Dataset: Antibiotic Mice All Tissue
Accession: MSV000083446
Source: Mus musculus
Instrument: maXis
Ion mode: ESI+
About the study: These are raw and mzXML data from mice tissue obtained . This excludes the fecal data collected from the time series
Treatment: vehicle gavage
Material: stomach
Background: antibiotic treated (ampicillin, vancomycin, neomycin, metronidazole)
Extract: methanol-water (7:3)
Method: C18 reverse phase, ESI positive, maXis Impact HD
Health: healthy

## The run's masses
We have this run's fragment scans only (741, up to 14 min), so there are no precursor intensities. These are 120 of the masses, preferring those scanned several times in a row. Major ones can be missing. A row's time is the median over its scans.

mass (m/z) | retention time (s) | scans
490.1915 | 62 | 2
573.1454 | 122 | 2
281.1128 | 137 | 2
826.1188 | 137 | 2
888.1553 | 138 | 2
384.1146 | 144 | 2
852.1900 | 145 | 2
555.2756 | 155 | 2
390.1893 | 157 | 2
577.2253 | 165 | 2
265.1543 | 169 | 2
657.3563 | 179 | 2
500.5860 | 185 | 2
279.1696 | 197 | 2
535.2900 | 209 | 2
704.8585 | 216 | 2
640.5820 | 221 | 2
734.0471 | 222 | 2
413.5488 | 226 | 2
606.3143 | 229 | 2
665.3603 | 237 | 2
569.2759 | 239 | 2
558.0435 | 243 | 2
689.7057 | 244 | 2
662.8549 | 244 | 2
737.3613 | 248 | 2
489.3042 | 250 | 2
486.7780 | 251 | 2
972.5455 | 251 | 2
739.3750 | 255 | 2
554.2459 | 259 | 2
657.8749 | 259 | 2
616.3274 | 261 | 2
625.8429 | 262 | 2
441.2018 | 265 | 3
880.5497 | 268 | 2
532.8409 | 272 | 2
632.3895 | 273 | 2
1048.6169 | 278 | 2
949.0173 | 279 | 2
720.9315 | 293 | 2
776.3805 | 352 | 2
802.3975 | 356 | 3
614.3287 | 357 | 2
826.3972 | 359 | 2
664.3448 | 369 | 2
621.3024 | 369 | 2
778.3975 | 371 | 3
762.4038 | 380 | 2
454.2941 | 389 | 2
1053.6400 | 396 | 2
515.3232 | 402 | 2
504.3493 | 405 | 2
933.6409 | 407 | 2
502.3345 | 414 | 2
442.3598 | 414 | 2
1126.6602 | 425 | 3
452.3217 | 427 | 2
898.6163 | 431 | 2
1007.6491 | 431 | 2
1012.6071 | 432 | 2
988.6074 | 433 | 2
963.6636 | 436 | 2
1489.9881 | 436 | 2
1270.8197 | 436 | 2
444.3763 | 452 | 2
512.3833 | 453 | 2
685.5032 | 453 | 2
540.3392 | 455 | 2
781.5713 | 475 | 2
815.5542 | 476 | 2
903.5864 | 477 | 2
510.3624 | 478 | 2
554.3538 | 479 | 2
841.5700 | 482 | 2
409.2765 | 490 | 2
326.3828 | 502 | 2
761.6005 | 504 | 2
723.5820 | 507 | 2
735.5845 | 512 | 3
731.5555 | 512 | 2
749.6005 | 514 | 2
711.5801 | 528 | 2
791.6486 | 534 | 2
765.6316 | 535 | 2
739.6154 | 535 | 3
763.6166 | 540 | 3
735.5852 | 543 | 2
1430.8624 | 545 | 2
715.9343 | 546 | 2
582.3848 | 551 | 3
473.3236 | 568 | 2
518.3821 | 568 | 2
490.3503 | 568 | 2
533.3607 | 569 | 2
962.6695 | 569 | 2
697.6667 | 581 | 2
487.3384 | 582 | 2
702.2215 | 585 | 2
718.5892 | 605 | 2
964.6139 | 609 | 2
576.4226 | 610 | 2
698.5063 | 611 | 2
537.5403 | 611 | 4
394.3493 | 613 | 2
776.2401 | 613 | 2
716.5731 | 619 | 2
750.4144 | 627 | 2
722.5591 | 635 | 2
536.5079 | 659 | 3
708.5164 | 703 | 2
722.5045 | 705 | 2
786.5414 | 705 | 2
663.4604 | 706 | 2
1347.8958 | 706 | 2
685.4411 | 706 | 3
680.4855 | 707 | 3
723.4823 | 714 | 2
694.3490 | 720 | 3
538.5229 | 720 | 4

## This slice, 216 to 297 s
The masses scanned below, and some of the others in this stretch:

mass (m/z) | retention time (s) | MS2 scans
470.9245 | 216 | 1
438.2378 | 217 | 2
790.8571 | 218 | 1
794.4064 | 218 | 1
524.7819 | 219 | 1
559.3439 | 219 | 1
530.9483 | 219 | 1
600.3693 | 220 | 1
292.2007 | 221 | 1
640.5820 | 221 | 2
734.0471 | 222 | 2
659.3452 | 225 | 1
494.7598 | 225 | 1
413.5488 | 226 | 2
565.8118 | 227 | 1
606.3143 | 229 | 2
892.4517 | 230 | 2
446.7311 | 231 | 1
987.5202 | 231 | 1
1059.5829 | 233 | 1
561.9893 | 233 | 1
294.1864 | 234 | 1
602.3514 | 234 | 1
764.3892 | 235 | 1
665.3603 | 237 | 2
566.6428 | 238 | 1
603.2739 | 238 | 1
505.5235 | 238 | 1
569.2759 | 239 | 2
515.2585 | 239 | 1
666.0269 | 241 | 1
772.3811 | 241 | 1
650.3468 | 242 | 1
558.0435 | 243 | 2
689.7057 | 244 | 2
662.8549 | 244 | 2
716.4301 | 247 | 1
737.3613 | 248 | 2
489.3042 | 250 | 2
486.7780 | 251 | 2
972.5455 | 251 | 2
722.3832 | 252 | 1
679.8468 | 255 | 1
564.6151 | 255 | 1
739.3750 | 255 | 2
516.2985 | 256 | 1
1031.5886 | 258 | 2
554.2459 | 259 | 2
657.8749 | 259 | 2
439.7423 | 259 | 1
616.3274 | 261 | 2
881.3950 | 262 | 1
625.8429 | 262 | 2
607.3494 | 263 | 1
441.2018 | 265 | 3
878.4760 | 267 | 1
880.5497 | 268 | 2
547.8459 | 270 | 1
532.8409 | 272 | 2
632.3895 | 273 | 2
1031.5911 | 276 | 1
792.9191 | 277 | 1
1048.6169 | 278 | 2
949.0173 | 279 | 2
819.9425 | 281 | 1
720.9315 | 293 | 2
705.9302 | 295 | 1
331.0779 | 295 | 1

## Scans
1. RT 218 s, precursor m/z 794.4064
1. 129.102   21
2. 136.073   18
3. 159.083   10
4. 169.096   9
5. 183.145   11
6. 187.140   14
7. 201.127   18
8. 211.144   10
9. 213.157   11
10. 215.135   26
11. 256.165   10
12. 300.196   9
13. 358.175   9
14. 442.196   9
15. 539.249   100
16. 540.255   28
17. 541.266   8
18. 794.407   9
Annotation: No annotation.

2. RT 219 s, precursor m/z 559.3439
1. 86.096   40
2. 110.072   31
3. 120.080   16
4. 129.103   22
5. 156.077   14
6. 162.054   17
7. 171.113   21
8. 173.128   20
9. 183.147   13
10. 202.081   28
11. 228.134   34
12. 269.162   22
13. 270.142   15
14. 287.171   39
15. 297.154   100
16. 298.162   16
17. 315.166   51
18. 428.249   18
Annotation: Ion C25H47N6O8+, likely [M+H]+ of C25H46N6O8; structure open. This scan alone may not settle the call. (p = 0.88).
Peaks:
86.096 C5H12N+
110.072 C5H8N3+
120.080 C8H10N+
129.103 C6H13N2O+
156.077 C6H10N3O2+
162.054 C9H8NO2+
171.113 C8H15N2O2+
173.128 C8H17N2O2+
202.081 C7H12N3O4+
228.134 C10H18N3O3+
287.171 C12H23N4O4+
315.166 C13H23N4O5+
428.249 C19H34N5O6+ (C6H13NO2 lost)

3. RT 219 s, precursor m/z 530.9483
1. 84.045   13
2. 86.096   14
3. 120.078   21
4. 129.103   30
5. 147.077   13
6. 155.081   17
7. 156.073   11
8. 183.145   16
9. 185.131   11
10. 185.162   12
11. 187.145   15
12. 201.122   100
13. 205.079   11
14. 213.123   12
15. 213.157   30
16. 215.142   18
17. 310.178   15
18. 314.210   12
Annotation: Low-mass fragments fit 86.096 C5H12N+, 84.045 C4H6NO+.

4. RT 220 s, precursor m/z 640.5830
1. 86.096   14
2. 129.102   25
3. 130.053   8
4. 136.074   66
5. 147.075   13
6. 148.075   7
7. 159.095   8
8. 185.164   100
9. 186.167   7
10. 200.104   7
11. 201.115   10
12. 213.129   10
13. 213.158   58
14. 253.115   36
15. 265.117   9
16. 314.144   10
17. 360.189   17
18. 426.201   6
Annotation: Low-mass fragments fit 86.096 C5H12N+.

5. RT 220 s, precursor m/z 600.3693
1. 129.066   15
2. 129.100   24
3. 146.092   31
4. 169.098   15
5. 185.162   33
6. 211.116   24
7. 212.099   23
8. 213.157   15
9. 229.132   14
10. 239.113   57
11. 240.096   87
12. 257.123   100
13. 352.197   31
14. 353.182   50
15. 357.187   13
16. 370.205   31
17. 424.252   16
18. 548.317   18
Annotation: Unknown.

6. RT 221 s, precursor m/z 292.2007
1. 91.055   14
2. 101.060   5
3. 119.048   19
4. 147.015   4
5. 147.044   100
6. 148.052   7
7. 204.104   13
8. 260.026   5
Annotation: Ion C16H26N3O2+, likely [M+H]+ of C16H25N3O2; structure open. (p = 0.95).
Peaks:
91.055 C7H7+
101.060 C5H9O2+ (C11H17N3 lost)
119.048 C8H7O+ (C8H19N3O lost)
147.044 C9H7O2+ (C7H19N3 lost)
204.104 C12H14NO2+ (C4H12N2 lost)
Ranked candidates for C16H25N3O2 [M+H]+:
p-Coumaroyl spermidine, NCCCNCCCCNC(=O)C=Cc1ccc(O)cc1: 0.18
NCCCCNCCCNC(=O)C=Cc1ccc(O)cc1 (in silico): 0.16
none of these: 0.66

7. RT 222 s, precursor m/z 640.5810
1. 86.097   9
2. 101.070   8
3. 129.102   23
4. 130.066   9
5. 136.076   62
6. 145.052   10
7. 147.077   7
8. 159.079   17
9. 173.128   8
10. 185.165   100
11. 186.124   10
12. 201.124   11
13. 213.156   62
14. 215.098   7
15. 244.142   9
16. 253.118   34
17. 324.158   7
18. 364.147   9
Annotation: Low-mass fragments fit 130.066 C9H8N+, 101.070 C4H9N2O+, 86.097 C5H12N+.

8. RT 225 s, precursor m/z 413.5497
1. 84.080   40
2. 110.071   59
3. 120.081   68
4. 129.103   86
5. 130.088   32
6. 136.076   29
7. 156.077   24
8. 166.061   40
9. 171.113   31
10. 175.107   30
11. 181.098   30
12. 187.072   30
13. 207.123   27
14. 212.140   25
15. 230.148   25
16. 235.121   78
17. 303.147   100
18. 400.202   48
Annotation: Low-mass fragments fit 130.088 C6H12NO2+, 84.080 C5H10N+. Commonly read as 84.080 (lysine or pipecolate immonium), though other structures fit.

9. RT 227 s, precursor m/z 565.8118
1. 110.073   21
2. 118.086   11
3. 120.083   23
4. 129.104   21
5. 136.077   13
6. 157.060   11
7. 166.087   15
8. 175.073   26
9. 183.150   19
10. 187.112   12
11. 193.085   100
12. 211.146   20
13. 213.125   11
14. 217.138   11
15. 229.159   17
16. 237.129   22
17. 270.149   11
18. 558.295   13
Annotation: Low-mass fragments fit 118.086 C5H12NO2+.

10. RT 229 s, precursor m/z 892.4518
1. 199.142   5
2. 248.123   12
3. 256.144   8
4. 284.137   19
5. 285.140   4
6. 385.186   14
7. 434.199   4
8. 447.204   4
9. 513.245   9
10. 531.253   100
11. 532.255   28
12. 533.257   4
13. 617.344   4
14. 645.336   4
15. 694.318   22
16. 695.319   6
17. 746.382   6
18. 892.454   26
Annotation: Likely CC(C)C(N)C(=O)NC(C(=O)NC(Cc1ccc(O)cc1)C(=O)N1CCCC1C(=O)NC(Cc1c[nH]c2ccccc12)C(=O)NC(C(=O)NC(CCC(N)=O)C(=O)O)C(C)O)C(C)C or a close isomer (C44H61N9O11, [M+H]+). (p = 0.77).
Peaks:
256.144 C15H18N3O+
892.454 C44H62N9O11+ (precursor)

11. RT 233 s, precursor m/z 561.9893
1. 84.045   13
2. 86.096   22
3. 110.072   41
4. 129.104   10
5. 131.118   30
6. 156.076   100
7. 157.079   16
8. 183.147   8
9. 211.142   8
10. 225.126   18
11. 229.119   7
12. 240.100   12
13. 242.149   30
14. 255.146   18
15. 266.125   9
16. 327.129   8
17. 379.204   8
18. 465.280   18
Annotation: Low-mass fragments fit 86.096 C5H12N+, 84.045 C4H6NO+. Commonly read as 86.096 (leucine or isoleucine immonium), though other structures fit.

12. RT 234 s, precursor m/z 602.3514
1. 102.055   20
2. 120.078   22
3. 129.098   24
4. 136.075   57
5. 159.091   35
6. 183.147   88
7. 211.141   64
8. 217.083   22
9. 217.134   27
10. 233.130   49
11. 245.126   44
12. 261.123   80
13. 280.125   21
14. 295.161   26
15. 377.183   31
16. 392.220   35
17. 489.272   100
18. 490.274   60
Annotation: Ion formula probably C31H48N5O7+. (p = 0.54).
Peaks:
102.055 C4H8NO2+
136.075 C8H10NO+
159.091 C10H11N2+
211.141 C6H19N4O4+
217.083 C8H13N2O5+
217.134 C13H17N2O+
261.123 C14H17N2O3+
280.125 C8H18N5O6+
295.161 C10H23N4O6+
377.183 C18H25N4O5+
490.274 C29H36N3O4+

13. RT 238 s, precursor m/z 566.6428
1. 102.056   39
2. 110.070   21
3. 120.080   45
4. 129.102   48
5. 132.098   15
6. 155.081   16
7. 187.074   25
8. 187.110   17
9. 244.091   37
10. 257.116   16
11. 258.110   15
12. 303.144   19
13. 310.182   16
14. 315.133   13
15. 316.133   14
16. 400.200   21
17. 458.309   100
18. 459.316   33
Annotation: Low-mass fragments fit 102.056 C4H8NO2+.

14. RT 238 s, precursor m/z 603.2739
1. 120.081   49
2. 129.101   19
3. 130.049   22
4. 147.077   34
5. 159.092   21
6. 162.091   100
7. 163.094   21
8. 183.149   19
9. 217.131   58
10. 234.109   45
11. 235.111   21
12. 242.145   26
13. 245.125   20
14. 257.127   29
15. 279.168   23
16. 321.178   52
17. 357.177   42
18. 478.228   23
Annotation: Ion formula probably C28H39N6O9+. The call may need more than this one scan. (p = 0.54).
Peaks:
120.081 C8H10N+
129.101 C6H13N2O+
130.049 C5H8NO3+
147.077 C5H11N2O3+
159.092 C10H11N2+
162.091 C10H12NO+
183.149 C10H19N2O+
234.109 C8H16N3O5+
242.145 C6H20N5O5+
245.125 C9H17N4O4+
257.127 C15H17N2O2+

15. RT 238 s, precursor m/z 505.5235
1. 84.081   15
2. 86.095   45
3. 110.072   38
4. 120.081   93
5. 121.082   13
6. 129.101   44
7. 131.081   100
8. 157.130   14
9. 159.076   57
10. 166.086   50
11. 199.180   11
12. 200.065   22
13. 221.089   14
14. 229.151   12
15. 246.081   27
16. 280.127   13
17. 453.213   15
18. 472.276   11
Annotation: Low-mass fragments fit 86.095 C5H12N+, 84.081 C5H10N+. Commonly read as 86.095 (leucine or isoleucine immonium), though other structures fit.

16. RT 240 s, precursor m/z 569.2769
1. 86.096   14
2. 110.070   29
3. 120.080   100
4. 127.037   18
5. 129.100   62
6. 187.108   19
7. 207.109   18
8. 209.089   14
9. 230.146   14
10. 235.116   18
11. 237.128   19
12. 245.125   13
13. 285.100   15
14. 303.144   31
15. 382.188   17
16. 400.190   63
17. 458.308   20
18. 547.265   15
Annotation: Low-mass fragments fit 86.096 C5H12N+.

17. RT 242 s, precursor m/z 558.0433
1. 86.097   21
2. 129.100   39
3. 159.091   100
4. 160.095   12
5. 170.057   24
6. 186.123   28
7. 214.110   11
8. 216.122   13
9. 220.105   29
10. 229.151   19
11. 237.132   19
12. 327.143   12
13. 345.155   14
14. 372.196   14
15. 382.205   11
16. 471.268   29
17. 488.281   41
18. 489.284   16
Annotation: Low-mass fragments fit 86.097 C5H12N+. Commonly read as 86.097 (leucine or isoleucine immonium), though other structures fit.

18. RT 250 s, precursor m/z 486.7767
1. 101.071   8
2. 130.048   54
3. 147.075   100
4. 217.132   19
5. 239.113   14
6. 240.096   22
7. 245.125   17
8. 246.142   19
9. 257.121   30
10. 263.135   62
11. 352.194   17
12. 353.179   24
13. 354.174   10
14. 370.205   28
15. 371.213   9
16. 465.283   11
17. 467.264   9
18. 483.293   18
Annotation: Low-mass fragments fit 147.075 C5H11N2O3+, 101.071 C4H9N2O+.

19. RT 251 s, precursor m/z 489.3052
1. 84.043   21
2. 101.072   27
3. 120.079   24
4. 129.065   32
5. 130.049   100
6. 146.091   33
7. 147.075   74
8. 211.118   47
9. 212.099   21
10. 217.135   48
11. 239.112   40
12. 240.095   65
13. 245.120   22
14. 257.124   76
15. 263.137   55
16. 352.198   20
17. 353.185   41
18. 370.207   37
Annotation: Ion C26H41N4O5+, likely [M+H]+ of C26H40N4O5; structure open. This scan alone may not settle the call. (p = 0.90).
Peaks:
101.072 C4H9N2O+
120.079 C8H10N+
129.065 C5H9N2O2+
130.049 C5H8NO3+
146.091 C5H12N3O2+
147.075 C5H11N2O3+
211.118 C9H15N4O2+
217.135 C13H17N2O+
239.112 C10H15N4O3+
240.095 C10H14N3O4+
257.124 C10H17N4O4+
353.185 C16H25N4O5+ (C10H16 lost)

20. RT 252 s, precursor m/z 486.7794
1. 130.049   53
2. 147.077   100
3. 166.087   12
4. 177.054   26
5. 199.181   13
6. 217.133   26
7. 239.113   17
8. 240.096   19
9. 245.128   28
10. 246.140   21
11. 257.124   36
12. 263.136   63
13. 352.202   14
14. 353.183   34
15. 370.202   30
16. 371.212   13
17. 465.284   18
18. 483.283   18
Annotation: Not annotated.

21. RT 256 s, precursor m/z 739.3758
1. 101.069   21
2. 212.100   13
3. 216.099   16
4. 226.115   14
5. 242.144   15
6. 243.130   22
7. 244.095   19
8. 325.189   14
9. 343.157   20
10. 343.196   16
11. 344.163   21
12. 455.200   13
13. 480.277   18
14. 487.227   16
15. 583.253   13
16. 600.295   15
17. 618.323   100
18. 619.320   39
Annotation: Low-mass fragments fit 101.069 C4H9N2O+.

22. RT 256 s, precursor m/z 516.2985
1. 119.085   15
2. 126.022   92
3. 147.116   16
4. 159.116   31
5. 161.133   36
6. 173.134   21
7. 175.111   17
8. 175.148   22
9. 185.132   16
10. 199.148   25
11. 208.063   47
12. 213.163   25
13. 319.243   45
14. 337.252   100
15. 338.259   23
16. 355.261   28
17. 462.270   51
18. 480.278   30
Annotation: Putatively taurohyocholic acid (C26H45NO7S, [M+H]+): CC(CCC(=O)NCCS(=O)(=O)O)C1CCC2C3C(O)C(O)C4CC(O)CCC4(C)C3CCC12C.
Peaks:
119.085 C9H11+
126.022 C2H8NO3S+
147.116 C11H15+
159.116 C12H15+
161.133 C12H17+
175.111 C12H15O+
175.148 C13H19+
185.132 C14H17+
199.148 C15H19+
208.063 C7H14NO4S+
213.163 C16H21+
337.252 C24H33O+
355.261 C24H35O2+
462.270 C26H40NO4S+ (3 H2O lost)
480.278 C26H42NO5S+ (2 H2O lost)

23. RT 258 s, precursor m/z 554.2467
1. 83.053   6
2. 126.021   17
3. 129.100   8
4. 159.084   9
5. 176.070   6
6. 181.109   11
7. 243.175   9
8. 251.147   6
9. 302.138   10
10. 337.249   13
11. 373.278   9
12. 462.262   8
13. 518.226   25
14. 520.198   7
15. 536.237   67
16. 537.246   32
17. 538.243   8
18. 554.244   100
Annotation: Mass differences fit H2O to 536.237, 2 H2O to 518.226.

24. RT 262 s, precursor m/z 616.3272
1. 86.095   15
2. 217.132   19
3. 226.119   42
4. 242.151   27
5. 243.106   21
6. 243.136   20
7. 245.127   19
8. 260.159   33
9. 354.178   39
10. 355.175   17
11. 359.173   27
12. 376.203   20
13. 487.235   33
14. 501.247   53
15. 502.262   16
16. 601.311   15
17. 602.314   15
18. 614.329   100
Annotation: Low-mass fragments fit 86.095 C5H12N+.

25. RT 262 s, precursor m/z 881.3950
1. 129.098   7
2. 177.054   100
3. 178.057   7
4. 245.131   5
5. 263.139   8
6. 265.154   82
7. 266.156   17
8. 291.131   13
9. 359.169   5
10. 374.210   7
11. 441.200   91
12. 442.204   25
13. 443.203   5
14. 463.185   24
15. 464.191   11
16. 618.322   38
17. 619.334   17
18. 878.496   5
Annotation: Composition C48H57N4O12+; not identified further. (p = 0.97).
Peaks:
177.054 C10H9O3+
263.139 C14H19N2O3+
265.154 C14H21N2O3+

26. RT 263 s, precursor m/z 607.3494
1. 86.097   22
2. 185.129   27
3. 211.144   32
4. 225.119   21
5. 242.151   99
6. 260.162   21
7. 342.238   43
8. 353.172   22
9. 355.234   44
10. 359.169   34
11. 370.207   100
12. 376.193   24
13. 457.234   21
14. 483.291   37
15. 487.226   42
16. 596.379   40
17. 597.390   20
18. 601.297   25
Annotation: Low-mass fragments fit 86.097 C5H12N+. Commonly read as 86.097 (leucine or isoleucine immonium), though other structures fit.

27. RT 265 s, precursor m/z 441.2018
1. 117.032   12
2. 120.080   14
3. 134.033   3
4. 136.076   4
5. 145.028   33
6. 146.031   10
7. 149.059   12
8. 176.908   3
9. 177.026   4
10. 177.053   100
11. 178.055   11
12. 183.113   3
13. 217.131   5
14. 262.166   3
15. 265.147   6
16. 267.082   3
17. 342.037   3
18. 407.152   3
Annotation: [M+H]+ of C24H28N2O6, probably Diferuloyl putrescine, COc1cc(C=CC(=O)NCCCCNC(=O)C=Cc2ccc(O)c(OC)c2)ccc1O. (p = 0.86).
Peaks:
117.032 C8H5O+
120.080 C8H10N+
136.076 C8H10NO+
145.028 C9H5O2+
149.059 C9H9O2+
177.053 C10H9O3+ feruloyl acylium
Ranked candidates for C24H28N2O6 [M+H]+:
Diferuloyl putrescine, COc1cc(C=CC(=O)NCCCCNC(=O)C=Cc2ccc(O)c(OC)c2)ccc1O: 0.86
none of these: 0.14

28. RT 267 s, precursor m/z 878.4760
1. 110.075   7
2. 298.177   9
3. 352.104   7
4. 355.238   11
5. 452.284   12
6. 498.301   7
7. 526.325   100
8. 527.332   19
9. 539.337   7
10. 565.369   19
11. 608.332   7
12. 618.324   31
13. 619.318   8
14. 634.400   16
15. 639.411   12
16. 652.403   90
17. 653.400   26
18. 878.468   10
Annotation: No annotation.

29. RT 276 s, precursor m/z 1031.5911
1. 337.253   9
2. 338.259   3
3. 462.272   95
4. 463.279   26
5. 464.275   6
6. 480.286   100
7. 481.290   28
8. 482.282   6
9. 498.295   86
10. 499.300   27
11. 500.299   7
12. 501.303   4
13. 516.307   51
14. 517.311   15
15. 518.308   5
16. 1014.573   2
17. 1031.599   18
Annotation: Ion formula probably C52H91N2O14S2+. This scan alone may not settle the call. (p = 0.79)

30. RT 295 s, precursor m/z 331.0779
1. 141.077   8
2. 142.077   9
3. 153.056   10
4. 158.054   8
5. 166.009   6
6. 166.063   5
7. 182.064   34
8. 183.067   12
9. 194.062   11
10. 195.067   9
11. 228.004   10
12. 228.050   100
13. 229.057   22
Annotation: Ion formula probably C16H15N2O4S+. (p = 0.64).
Peaks:
153.056 C8H9O3+ (C8H6N2OS lost)
195.067 C10H11O4+ (C6H4N2S lost)

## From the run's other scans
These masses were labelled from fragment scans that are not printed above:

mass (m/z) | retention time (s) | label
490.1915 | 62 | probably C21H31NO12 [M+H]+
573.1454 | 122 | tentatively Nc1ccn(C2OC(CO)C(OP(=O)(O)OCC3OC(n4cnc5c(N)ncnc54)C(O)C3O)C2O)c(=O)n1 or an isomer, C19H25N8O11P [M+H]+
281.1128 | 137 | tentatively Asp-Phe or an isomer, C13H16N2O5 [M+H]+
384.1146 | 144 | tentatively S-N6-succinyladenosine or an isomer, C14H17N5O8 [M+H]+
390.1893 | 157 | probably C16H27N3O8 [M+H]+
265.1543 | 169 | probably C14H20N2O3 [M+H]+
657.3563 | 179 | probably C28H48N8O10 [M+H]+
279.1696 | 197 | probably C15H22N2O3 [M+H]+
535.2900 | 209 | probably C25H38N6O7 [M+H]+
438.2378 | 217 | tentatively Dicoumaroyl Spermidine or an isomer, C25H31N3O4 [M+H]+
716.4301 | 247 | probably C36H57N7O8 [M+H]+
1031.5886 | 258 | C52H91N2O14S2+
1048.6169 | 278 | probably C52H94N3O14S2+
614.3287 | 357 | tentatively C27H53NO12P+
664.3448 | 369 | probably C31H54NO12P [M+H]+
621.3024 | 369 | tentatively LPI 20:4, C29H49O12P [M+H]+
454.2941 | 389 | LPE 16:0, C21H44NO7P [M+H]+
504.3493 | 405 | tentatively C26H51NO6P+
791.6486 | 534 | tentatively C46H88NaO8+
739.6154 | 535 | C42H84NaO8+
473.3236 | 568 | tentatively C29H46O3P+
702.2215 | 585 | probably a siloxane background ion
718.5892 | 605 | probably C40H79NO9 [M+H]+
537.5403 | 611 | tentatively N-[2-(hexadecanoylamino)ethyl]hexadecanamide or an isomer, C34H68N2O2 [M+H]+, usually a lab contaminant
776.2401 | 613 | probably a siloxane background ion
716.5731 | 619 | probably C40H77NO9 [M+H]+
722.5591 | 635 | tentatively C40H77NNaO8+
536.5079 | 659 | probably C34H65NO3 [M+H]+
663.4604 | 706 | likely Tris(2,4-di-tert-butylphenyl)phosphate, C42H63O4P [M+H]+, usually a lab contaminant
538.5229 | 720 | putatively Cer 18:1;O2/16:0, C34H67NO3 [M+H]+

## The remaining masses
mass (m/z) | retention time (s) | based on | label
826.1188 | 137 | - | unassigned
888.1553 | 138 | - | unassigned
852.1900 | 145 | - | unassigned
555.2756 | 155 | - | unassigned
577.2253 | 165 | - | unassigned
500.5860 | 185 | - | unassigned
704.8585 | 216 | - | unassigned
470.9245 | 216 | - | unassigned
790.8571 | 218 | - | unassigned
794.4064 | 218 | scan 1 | unassigned
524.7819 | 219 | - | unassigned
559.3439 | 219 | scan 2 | probably C25H46N6O8 [M+H]+
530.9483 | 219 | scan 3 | unassigned
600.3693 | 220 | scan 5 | unassigned
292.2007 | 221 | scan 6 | probably C16H25N3O2 [M+H]+
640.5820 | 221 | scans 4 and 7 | unassigned
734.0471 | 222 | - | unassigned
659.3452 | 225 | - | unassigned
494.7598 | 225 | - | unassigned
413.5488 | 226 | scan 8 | unassigned
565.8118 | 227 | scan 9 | unassigned
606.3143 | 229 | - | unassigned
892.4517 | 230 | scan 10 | likely CC(C)C(N)C(=O)NC(C(=O)NC(Cc1ccc(O)cc1)C(=O)N1CCCC1C(=O)NC(Cc1c[nH]c2ccccc12)C(=O)NC(C(=O)NC(CCC(N)=O)C(=O)O)C(C)O)C(C)C or an isomer, C44H61N9O11 [M+H]+
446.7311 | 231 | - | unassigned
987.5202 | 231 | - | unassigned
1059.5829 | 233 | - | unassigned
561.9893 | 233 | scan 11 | unassigned
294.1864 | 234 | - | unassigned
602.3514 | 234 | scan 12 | tentatively C31H48N5O7+
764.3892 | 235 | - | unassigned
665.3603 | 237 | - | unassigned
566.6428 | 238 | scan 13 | unassigned
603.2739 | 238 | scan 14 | tentatively C28H39N6O9+
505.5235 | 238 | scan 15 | unassigned
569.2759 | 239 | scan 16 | unassigned
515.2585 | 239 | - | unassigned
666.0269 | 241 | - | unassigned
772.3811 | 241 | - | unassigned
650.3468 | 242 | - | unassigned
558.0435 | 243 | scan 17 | unassigned
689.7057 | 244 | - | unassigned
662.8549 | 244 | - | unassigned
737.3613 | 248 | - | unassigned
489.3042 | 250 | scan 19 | probably C26H40N4O5 [M+H]+
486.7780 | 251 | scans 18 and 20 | unassigned
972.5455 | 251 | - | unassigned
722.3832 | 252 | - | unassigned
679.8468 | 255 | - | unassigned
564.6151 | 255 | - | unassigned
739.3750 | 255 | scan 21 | unassigned
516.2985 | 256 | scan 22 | putatively taurohyocholic acid, C26H45NO7S [M+H]+
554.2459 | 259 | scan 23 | unassigned
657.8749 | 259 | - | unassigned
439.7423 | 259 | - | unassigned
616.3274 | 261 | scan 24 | unassigned
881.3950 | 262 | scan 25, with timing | probably [2M+H]+ of the molecule that gives 441.2018 (likely Diferuloyl putrescine)
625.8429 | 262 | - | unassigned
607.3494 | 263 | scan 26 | unassigned
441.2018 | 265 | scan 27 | likely Diferuloyl putrescine, C24H28N2O6 [M+H]+
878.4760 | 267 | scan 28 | unassigned
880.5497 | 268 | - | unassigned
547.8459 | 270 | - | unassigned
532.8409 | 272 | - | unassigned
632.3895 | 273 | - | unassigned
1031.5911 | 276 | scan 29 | tentatively C52H91N2O14S2+
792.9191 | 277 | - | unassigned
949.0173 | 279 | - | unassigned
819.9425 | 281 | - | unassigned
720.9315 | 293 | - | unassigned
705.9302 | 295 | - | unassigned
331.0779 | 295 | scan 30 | tentatively C16H15N2O4S+
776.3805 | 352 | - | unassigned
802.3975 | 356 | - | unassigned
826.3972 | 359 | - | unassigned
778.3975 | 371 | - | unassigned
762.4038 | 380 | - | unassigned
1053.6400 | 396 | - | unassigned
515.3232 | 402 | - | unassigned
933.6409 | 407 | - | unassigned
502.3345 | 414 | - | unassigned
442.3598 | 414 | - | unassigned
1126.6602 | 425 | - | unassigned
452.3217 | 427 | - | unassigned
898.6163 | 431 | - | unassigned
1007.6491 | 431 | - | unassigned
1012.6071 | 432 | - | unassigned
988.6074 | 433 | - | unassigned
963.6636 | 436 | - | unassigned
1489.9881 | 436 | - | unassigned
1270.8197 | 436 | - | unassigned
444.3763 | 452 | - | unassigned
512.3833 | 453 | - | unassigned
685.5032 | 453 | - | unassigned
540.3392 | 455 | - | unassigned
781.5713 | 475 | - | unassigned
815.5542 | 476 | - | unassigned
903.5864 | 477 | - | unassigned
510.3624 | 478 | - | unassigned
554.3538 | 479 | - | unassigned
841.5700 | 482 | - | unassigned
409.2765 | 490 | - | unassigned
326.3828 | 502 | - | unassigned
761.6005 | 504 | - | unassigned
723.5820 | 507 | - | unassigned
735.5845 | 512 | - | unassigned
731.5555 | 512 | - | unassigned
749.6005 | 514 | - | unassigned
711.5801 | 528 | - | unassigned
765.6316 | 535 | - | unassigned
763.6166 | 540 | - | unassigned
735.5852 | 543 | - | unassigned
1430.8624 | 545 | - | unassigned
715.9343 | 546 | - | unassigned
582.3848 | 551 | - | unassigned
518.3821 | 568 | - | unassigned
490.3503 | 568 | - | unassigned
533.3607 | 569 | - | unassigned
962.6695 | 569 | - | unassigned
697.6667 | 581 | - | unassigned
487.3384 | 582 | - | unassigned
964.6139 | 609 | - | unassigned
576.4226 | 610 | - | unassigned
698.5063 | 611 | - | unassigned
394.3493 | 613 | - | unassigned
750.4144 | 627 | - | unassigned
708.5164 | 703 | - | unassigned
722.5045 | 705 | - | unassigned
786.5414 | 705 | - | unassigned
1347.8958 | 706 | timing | probably [2M+Na]+ of the molecule that gives 663.4604 (likely Tris(2,4-di-tert-butylphenyl)phosphate), usually a lab contaminant
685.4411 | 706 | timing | probably [M+Na]+ of the molecule that gives 663.4604 (likely Tris(2,4-di-tert-butylphenyl)phosphate), usually a lab contaminant
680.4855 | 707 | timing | probably [M+NH4]+ of the molecule that gives 663.4604 (likely Tris(2,4-di-tert-butylphenyl)phosphate), usually a lab contaminant
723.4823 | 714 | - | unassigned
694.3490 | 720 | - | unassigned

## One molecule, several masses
- At 265 s, 2 masses probably come from one molecule, likely Diferuloyl putrescine (C24H28N2O6): 441.2018 [M+H]+ and 881.3950 [2M+H]+.
- At 706 s, 4 masses probably come from one molecule, likely Tris(2,4-di-tert-butylphenyl)phosphate (C42H63O4P), usually a lab contaminant: 663.4604 [M+H]+, 685.4411 [M+Na]+, 680.4855 [M+NH4]+ and 1347.8958 [2M+Na]+.